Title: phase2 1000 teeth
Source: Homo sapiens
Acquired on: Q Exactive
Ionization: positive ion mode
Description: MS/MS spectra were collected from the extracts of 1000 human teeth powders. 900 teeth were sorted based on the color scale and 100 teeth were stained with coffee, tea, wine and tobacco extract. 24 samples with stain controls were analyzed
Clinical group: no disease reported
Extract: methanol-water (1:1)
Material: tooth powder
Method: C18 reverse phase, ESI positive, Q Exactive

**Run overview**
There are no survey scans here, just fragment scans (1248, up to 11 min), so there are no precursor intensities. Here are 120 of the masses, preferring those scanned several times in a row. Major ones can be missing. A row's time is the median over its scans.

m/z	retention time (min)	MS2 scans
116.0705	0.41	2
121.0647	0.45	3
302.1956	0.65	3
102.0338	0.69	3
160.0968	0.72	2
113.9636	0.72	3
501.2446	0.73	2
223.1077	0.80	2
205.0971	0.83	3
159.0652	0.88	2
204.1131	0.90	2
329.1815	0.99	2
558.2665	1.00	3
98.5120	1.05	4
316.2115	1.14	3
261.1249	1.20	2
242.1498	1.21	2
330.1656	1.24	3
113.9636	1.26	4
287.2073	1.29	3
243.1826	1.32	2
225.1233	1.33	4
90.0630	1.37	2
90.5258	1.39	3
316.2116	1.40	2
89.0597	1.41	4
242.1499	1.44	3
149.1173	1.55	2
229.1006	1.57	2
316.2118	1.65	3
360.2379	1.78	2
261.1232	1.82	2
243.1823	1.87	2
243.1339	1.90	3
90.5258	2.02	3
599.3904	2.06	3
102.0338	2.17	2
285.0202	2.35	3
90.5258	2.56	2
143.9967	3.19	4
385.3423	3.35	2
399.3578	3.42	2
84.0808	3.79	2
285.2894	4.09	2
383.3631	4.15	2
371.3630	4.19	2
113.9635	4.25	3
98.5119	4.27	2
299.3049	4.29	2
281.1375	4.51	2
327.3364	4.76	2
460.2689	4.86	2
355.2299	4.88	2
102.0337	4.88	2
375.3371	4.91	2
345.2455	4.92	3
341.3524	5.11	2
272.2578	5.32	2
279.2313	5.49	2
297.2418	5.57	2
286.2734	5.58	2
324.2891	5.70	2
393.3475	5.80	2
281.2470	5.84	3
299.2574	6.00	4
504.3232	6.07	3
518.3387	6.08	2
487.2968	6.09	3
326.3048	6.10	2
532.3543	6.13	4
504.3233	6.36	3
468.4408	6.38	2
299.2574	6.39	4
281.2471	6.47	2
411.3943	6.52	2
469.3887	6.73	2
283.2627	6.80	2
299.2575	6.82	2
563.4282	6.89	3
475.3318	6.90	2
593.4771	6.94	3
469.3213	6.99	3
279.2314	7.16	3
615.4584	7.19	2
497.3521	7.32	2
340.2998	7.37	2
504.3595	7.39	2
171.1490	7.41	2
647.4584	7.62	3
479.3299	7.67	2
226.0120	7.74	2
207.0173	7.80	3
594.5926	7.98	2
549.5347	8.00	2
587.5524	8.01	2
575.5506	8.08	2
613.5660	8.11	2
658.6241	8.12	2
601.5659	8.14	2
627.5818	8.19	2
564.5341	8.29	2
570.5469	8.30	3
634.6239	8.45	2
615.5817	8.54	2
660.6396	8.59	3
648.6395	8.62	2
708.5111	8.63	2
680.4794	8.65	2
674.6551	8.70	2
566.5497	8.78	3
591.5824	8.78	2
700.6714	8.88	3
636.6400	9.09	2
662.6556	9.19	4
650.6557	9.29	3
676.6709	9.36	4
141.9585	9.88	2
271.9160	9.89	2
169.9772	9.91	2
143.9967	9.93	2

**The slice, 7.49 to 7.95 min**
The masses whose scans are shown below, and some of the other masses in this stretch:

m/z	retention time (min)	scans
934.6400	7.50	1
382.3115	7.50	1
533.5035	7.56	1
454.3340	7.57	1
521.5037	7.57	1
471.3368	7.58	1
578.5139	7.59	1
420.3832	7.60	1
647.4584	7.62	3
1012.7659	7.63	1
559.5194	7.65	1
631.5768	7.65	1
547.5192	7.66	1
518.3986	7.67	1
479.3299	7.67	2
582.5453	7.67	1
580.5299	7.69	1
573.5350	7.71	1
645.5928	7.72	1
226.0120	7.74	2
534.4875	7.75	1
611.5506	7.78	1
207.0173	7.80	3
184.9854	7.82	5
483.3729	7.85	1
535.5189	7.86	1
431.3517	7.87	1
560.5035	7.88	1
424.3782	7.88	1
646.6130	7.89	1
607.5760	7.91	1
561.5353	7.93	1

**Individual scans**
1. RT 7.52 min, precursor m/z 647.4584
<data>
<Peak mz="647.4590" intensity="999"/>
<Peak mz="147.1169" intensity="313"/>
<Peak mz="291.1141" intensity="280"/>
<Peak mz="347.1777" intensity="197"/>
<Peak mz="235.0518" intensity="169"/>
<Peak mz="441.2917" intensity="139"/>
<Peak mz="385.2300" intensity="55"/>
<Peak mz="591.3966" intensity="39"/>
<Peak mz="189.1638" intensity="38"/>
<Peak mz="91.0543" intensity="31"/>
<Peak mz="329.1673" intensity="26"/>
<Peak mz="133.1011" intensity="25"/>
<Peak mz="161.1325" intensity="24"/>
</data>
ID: Tentatively Irgafos 168, CC(C)(C)c1ccc(OP(Oc2ccc(C(C)(C)C)cc2C(C)(C)C)Oc2ccc(C(C)(C)C)cc2C(C)(C)C)c(C(C)(C)C)c1 (C42H63O3P, [M+H]+). Confidence 0.59. Class: Benzene and substituted derivatives.
Chance of each structure for C42H63O3P [M+H]+:
  Irgafos 168, CC(C)(C)c1ccc(OP(Oc2ccc(C(C)(C)C)cc2C(C)(C)C)Oc2ccc(C(C)(C)C)cc2C(C)(C)C)c(C(C)(C)C)c1: 59%
  tris(3,5-ditert-butylphenyl) phosphite, CC(C)(C)c1cc(OP(Oc2cc(C(C)(C)C)cc(C(C)(C)C)c2)Oc2cc(C(C)(C)C)cc(C(C)(C)C)c2)cc(C(C)(C)C)c1: 3%
  tris(2,5-ditert-butylphenyl) phosphite, CC(C)(C)c1ccc(C(C)(C)C)c(OP(Oc2cc(C(C)(C)C)ccc2C(C)(C)C)Oc2cc(C(C)(C)C)ccc2C(C)(C)C)c1: 3%
  other: 35%
Peak assignments:
  91.0543 C7H7+
  133.1011 C10H13+
  147.1169 C11H15+
  161.1325 C12H17+
  189.1638 C14H21+
  235.0518 C12H12O3P+
  291.1141 C16H20O3P+
  591.3966 C38H56O3P+ loss of C4H8
  647.4590 precursor

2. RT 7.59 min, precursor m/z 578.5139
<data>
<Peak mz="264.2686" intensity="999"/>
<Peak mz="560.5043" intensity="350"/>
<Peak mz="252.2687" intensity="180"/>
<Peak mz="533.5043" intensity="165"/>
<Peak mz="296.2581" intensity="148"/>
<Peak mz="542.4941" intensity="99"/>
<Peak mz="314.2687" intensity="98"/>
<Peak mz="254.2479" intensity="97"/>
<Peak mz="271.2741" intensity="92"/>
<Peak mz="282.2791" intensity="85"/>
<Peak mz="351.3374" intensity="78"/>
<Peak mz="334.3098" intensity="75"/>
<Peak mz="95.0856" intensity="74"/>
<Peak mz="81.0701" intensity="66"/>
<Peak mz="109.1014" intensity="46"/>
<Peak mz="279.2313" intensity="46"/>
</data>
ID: Likely the lipid Cer 36:3;O3 (C36H67NO4, [M+H]+). Confidence 0.79.
Peak assignments:
  81.0701 C6H9+
  95.0856 C7H11+
  109.1014 C8H13+
  252.2687 C17H34N+
  254.2479 C16H32NO+
  264.2686 C18H34N+
  279.2313 C18H31O2+
  282.2791 C18H36NO+
  296.2581 C18H34NO2+
  314.2687 C18H36NO3+
  334.3098 C22H40NO+
  542.4941 C36H64NO2+ loss of 2 H2O
  560.5043 C36H66NO3+ loss of H2O

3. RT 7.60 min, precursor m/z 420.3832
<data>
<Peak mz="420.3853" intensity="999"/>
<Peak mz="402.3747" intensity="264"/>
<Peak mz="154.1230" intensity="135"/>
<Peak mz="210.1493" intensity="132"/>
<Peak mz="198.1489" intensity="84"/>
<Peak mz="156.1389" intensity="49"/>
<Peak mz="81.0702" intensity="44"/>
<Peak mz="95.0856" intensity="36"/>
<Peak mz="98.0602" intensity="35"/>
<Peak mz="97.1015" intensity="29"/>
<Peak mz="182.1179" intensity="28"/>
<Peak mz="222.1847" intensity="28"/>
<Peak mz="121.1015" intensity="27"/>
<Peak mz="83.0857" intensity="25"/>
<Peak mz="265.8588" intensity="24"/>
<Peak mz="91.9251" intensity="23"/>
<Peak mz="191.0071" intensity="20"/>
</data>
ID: Likely formula C27H49NO2 ([M+H]+, ion C27H50NO2+). Confidence 0.70.
Peak assignments:
  81.0702 C6H9+
  83.0857 C6H11+
  95.0856 C7H11+
  97.1015 C7H13+
  98.0602 C5H8NO+
  121.1015 C9H13+
  154.1230 C9H16NO+
  156.1389 C9H18NO+
  182.1179 C10H16NO2+
  198.1489 C11H20NO2+
  210.1493 C12H20NO2+
  222.1847 C14H24NO+ loss of C13H26O
  402.3747 C27H48NO+ loss of H2O
  420.3853 precursor

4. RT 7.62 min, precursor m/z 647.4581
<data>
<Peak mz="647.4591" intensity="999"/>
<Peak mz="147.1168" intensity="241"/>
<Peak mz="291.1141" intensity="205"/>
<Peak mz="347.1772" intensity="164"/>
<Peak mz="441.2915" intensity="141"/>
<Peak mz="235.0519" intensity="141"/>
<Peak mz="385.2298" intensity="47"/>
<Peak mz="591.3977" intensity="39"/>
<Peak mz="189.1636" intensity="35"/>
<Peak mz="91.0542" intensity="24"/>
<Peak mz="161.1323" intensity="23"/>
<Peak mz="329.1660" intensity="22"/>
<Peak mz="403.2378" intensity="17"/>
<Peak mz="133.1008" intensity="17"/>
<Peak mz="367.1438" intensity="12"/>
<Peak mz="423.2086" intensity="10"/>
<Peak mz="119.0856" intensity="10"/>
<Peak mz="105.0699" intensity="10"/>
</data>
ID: Tentatively Irgafos 168, CC(C)(C)c1ccc(OP(Oc2ccc(C(C)(C)C)cc2C(C)(C)C)Oc2ccc(C(C)(C)C)cc2C(C)(C)C)c(C(C)(C)C)c1 (C42H63O3P, [M+H]+). Confidence 0.62. Class: Benzene and substituted derivatives.
Chance of each structure for C42H63O3P [M+H]+:
  Irgafos 168, CC(C)(C)c1ccc(OP(Oc2ccc(C(C)(C)C)cc2C(C)(C)C)Oc2ccc(C(C)(C)C)cc2C(C)(C)C)c(C(C)(C)C)c1: 62%
  tris(3,5-ditert-butylphenyl) phosphite, CC(C)(C)c1cc(OP(Oc2cc(C(C)(C)C)cc(C(C)(C)C)c2)Oc2cc(C(C)(C)C)cc(C(C)(C)C)c2)cc(C(C)(C)C)c1: 4%
  other: 34%
Peak assignments:
  91.0542 C7H7+
  105.0699 C8H9+
  119.0856 C9H11+
  133.1008 C10H13+
  147.1168 C11H15+
  161.1323 C12H17+
  189.1636 C14H21+
  235.0519 C12H12O3P+
  291.1141 C16H20O3P+
  347.1772 C20H28O3P+
  403.2378 C24H36O3P+
  423.2086 C26H32O3P+
  591.3977 C38H56O3P+ loss of C4H8
  647.4591 precursor

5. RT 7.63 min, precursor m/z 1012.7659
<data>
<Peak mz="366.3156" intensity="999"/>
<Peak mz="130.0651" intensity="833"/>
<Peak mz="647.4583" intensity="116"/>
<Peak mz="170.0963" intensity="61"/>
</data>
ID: By mass alone: 170.0963 C12H12N+, 130.0651 C9H8N+. Often a marker: 130.0651 (indole methylene); isomers are possible. No confident formula. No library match.

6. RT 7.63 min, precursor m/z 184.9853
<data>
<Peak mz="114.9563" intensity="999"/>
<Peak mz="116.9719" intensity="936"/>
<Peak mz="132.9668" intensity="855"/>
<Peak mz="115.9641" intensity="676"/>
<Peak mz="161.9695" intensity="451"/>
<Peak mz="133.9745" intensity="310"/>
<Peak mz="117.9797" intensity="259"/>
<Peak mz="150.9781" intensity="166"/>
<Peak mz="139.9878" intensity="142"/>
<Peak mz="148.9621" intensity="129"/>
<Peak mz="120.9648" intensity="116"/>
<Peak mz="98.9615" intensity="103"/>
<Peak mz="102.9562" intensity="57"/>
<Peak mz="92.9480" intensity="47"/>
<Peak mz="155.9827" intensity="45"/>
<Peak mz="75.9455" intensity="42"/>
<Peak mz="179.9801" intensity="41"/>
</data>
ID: Likely inorganic or metal-containing ion. Confidence 0.80.

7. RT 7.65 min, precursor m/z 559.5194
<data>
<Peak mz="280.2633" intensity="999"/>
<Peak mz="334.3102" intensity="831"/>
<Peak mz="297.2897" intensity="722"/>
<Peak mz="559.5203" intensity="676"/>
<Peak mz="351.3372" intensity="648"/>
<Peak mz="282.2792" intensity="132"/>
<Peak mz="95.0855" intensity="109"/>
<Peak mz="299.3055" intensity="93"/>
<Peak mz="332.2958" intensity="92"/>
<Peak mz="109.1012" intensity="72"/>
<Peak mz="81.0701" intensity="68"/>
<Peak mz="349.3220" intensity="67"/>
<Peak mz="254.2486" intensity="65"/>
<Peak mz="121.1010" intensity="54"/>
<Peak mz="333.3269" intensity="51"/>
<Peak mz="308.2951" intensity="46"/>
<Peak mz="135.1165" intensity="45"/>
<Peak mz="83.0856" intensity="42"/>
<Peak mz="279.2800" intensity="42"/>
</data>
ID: Ion formula probably C36H67N2O2+. Confidence 0.88.
Peak assignments:
  81.0701 C6H9+
  83.0856 C6H11+
  95.0855 C7H11+
  109.1012 C8H13+
  121.1010 C9H13+
  135.1165 C10H15+
  254.2486 C16H32NO+
  279.2800 C18H35N2+
  280.2633 C18H34NO+
  282.2792 C18H36NO+
  297.2897 C18H37N2O+
  299.3055 C18H39N2O+
  308.2951 C20H38NO+
  332.2958 C22H38NO+
  333.3269 C22H41N2+
  334.3102 C22H40NO+
  349.3220 C22H41N2O+
  351.3372 C22H43N2O+
  559.5203 precursor

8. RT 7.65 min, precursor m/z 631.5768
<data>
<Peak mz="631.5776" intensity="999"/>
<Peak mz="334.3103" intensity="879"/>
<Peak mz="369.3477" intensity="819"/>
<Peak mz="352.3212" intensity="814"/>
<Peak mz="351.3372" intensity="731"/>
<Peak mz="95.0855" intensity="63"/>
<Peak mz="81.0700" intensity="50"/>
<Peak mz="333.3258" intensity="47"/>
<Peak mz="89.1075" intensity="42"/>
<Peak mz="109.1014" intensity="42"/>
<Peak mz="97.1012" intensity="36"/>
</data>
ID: Ion formula probably C40H75N2O3+. Confidence 0.77.
Peak assignments:
  81.0700 C6H9+
  89.1075 C4H13N2+
  95.0855 C7H11+
  97.1012 C7H13+
  109.1014 C8H13+
  333.3258 C22H41N2+
  334.3103 C22H40NO+
  351.3372 C22H43N2O+
  352.3212 C22H42NO2+
  369.3477 C22H45N2O2+
  631.5776 precursor

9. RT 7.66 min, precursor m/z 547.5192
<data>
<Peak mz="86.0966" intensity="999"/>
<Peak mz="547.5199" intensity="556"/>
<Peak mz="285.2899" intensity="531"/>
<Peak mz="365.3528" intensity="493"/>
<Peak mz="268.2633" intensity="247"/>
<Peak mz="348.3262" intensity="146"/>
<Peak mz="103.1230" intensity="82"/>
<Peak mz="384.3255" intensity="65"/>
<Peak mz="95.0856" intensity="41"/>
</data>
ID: Likely formula C35H66N2O2 ([M+H]+, ion C35H67N2O2+). Confidence 0.96. Class: Fatty Acyls.
Chance of each structure for C35H66N2O2 [M+H]+:
  CCCCCC=CCC=CCCCCCCCC(=O)NCCCCCNC(=O)CCCCCCCCCCC (in silico): 19%
  other: 81%
Peak assignments:
  86.0966 C5H12N+
  95.0856 C7H11+
  103.1230 C5H15N2+
  268.2633 C17H34NO+
  285.2899 C17H37N2O+
  348.3262 C23H42NO+ loss of C12H25NO
  365.3528 C23H45N2O+ loss of C12H22O
  547.5199 precursor

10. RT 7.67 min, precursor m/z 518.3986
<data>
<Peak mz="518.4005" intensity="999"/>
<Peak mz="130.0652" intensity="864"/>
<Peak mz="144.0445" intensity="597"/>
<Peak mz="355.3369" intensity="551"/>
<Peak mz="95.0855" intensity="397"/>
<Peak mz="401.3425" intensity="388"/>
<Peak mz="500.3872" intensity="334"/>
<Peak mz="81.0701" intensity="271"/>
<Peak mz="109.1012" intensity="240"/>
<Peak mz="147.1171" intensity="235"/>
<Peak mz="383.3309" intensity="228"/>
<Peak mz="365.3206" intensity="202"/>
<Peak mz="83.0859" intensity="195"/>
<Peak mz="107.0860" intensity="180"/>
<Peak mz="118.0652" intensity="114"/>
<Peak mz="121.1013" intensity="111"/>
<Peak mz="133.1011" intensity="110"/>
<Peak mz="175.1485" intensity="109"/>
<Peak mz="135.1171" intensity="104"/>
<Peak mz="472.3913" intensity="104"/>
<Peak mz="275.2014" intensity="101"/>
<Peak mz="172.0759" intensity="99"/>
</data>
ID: Ion formula probably C35H52NO2+. Confidence 0.78.
Peak assignments:
  81.0701 C6H9+
  83.0859 C6H11+
  95.0855 C7H11+
  107.0860 C8H11+
  109.1012 C8H13+
  118.0652 C8H8N+
  121.1013 C9H13+
  130.0652 C9H8N+
  133.1011 C10H13+
  135.1171 C10H15+
  144.0445 C9H6NO+
  147.1171 C11H15+
  172.0759 C11H10NO+
  175.1485 C13H19+
  275.2014 C18H27O2+
  355.3369 C26H43+ loss of C9H9NO2
  365.3206 C27H41+ loss of C8H11NO2
  383.3309 C27H43O+ loss of C8H9NO
  401.3425 C27H45O2+ loss of C8H7N
  500.3872 C35H50NO+ loss of H2O
  518.4005 precursor

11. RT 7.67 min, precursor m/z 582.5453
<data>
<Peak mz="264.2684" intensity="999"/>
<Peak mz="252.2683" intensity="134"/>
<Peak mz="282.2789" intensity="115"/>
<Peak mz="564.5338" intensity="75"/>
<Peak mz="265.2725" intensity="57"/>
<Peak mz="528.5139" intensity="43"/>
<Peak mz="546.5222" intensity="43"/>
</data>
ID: [M+H]+ of Cer 36:1;O3, C36H71NO4. Confidence 0.94.
Peak assignments:
  252.2683 C17H34N+
  264.2684 C18H34N+
  282.2789 C18H36NO+
  528.5139 C36H66NO+ loss of 3 H2O
  546.5222 C36H68NO2+ loss of 2 H2O
  564.5338 C36H70NO3+ loss of H2O

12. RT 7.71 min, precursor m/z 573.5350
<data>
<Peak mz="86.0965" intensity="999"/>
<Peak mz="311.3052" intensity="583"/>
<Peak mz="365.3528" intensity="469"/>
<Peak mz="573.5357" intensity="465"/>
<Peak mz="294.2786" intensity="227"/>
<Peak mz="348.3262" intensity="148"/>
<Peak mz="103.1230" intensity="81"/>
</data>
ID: Ion formula probably C37H69N2O2+. Confidence 0.65.
Peak assignments:
  86.0965 C5H12N+
  103.1230 C5H15N2+
  294.2786 C19H36NO+
  311.3052 C19H39N2O+
  348.3262 C23H42NO+
  365.3528 C23H45N2O+
  573.5357 precursor

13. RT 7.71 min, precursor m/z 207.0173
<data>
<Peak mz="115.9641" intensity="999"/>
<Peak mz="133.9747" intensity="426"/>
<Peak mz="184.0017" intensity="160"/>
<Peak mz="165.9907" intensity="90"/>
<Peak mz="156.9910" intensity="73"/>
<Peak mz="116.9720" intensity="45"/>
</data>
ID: Likely inorganic or metal-containing ion. This scan alone may not settle the call. Confidence 0.78.

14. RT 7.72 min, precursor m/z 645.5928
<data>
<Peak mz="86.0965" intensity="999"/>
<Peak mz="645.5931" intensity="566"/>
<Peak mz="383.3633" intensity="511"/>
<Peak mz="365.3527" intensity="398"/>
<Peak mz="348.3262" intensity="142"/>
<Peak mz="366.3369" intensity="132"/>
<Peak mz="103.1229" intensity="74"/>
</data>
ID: Ion formula probably C41H77N2O3+. Confidence 0.71.
Peak assignments:
  86.0965 C5H12N+
  103.1229 C5H15N2+
  348.3262 C23H42NO+
  365.3527 C23H45N2O+
  366.3369 C23H44NO2+
  383.3633 C23H47N2O2+
  645.5931 precursor

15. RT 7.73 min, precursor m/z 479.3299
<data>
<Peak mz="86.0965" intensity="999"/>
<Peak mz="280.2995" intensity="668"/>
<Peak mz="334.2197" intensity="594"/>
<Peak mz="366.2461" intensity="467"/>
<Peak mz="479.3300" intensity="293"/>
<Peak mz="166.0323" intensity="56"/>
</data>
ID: Candidate ion formulas, none certain: C27H47N2O3S+, score 0.79. If right, neutral C27H46N2O3S, [M+H]+. If C27H47N2O3S+: assigned ions: 366.2461 C21H36NO2S+, 334.2197 C20H32NOS+, 280.2995 C19H38N+, 166.0323 C8H8NOS+, 86.0965 C5H12N+. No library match.

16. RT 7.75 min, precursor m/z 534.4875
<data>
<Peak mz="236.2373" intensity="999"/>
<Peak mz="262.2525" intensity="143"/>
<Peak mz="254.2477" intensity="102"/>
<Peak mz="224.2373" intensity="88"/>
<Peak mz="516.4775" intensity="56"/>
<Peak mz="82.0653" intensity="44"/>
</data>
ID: Tentatively the lipid Cer 34:3;O2 (C34H63NO3, [M+H]+). Confidence 0.67.
Peak assignments:
  82.0653 C5H8N+
  224.2373 C15H30N+
  236.2373 C16H30N+
  254.2477 C16H32NO+
  262.2525 C18H32N+
  516.4775 C34H62NO2+ loss of H2O

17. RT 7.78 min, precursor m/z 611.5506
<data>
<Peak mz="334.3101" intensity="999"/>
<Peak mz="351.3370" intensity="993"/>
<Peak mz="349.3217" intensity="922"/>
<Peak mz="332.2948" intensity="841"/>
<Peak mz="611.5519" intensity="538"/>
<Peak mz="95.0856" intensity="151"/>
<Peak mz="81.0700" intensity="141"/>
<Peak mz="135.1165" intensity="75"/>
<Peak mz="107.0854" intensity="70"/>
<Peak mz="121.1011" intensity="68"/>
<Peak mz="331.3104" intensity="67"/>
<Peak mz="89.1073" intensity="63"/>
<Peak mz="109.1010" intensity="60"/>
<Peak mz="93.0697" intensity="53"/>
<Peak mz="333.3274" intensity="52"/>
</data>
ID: Ion formula probably C40H71N2O2+. Confidence 0.55.
Peak assignments:
  81.0700 C6H9+
  89.1073 C4H13N2+
  93.0697 C7H9+
  95.0856 C7H11+
  107.0854 C8H11+
  109.1010 C8H13+
  121.1011 C9H13+
  135.1165 C10H15+
  331.3104 C22H39N2+
  332.2948 C22H38NO+
  333.3274 C22H41N2+
  334.3101 C22H40NO+
  349.3217 C22H41N2O+
  351.3370 C22H43N2O+
  611.5519 precursor

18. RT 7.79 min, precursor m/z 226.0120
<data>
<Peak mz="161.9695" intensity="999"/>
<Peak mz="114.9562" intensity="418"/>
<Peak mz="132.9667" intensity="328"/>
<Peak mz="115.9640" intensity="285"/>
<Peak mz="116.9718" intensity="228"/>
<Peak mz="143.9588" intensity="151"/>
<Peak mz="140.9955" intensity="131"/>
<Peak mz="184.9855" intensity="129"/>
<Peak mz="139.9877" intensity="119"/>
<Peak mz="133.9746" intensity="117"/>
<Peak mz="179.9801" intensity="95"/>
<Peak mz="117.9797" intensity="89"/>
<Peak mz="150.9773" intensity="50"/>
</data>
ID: Likely inorganic or metal-containing ion. Confidence 0.80.

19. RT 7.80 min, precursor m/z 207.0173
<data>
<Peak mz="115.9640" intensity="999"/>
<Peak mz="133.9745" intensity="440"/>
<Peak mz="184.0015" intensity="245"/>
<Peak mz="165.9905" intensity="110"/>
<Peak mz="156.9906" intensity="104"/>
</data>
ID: Likely inorganic or metal-containing ion. This scan alone may not settle the call. Confidence 0.78.

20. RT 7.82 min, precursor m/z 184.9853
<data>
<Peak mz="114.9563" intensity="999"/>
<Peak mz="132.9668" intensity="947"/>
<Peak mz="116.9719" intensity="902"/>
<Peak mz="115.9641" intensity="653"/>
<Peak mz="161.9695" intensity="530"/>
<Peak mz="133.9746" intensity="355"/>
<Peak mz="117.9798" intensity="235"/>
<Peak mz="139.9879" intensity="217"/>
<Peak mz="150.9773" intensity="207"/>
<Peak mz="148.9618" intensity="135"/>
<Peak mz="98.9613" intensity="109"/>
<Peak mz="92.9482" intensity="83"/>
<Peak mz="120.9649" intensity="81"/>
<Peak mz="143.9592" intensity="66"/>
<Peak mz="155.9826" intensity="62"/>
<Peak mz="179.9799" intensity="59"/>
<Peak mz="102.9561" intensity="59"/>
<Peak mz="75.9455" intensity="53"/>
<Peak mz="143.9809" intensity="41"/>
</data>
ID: Likely inorganic or metal-containing ion. Confidence 0.80.

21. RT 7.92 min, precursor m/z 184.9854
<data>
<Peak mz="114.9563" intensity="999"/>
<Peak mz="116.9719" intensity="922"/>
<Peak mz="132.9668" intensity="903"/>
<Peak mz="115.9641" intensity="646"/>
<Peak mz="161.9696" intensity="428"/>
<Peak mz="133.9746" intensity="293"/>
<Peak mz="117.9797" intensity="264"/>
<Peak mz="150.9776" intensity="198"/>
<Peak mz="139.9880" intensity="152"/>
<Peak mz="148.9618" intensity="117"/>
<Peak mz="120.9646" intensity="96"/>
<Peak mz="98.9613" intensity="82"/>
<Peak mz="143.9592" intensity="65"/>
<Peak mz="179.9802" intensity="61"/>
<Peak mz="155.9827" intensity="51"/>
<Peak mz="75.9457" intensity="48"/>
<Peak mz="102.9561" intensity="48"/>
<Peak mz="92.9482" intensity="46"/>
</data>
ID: Likely inorganic or metal-containing ion. Confidence 0.80.

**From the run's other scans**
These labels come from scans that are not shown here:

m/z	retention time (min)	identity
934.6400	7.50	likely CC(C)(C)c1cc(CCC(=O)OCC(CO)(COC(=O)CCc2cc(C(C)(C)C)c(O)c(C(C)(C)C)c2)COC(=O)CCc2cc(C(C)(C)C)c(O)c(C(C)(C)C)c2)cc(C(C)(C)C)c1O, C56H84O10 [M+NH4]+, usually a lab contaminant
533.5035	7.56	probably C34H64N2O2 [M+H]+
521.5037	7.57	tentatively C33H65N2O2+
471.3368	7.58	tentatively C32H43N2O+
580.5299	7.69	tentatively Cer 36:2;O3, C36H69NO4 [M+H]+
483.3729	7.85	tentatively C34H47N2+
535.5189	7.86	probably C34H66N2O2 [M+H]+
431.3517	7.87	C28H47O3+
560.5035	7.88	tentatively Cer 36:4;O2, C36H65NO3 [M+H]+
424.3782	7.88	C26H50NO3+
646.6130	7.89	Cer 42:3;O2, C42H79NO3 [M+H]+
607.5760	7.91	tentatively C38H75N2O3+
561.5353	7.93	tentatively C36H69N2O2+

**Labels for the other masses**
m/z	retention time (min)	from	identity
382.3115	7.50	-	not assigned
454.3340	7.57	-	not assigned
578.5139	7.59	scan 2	likely Cer 36:3;O3, C36H67NO4 [M+H]+
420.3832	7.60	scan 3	probably C27H49NO2 [M+H]+
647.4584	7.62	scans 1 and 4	tentatively Irgafos 168, C42H63O3P [M+H]+, usually a lab contaminant
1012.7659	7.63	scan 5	not assigned
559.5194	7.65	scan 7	tentatively C36H67N2O2+
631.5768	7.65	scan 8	tentatively C40H75N2O3+
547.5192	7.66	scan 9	probably C35H66N2O2 [M+H]+
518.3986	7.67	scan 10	tentatively C35H52NO2+
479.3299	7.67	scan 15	not assigned
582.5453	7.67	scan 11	Cer 36:1;O3, C36H71NO4 [M+H]+
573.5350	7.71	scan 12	tentatively C37H69N2O2+
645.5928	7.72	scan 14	tentatively C41H77N2O3+
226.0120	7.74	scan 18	probably an inorganic or metal-containing ion
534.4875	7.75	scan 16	tentatively Cer 34:3;O2, C34H63NO3 [M+H]+
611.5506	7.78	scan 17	tentatively C40H71N2O2+
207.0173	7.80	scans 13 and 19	probably an inorganic or metal-containing ion
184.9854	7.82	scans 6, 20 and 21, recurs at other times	probably an inorganic or metal-containing ion (perhaps background, or a peak's tail)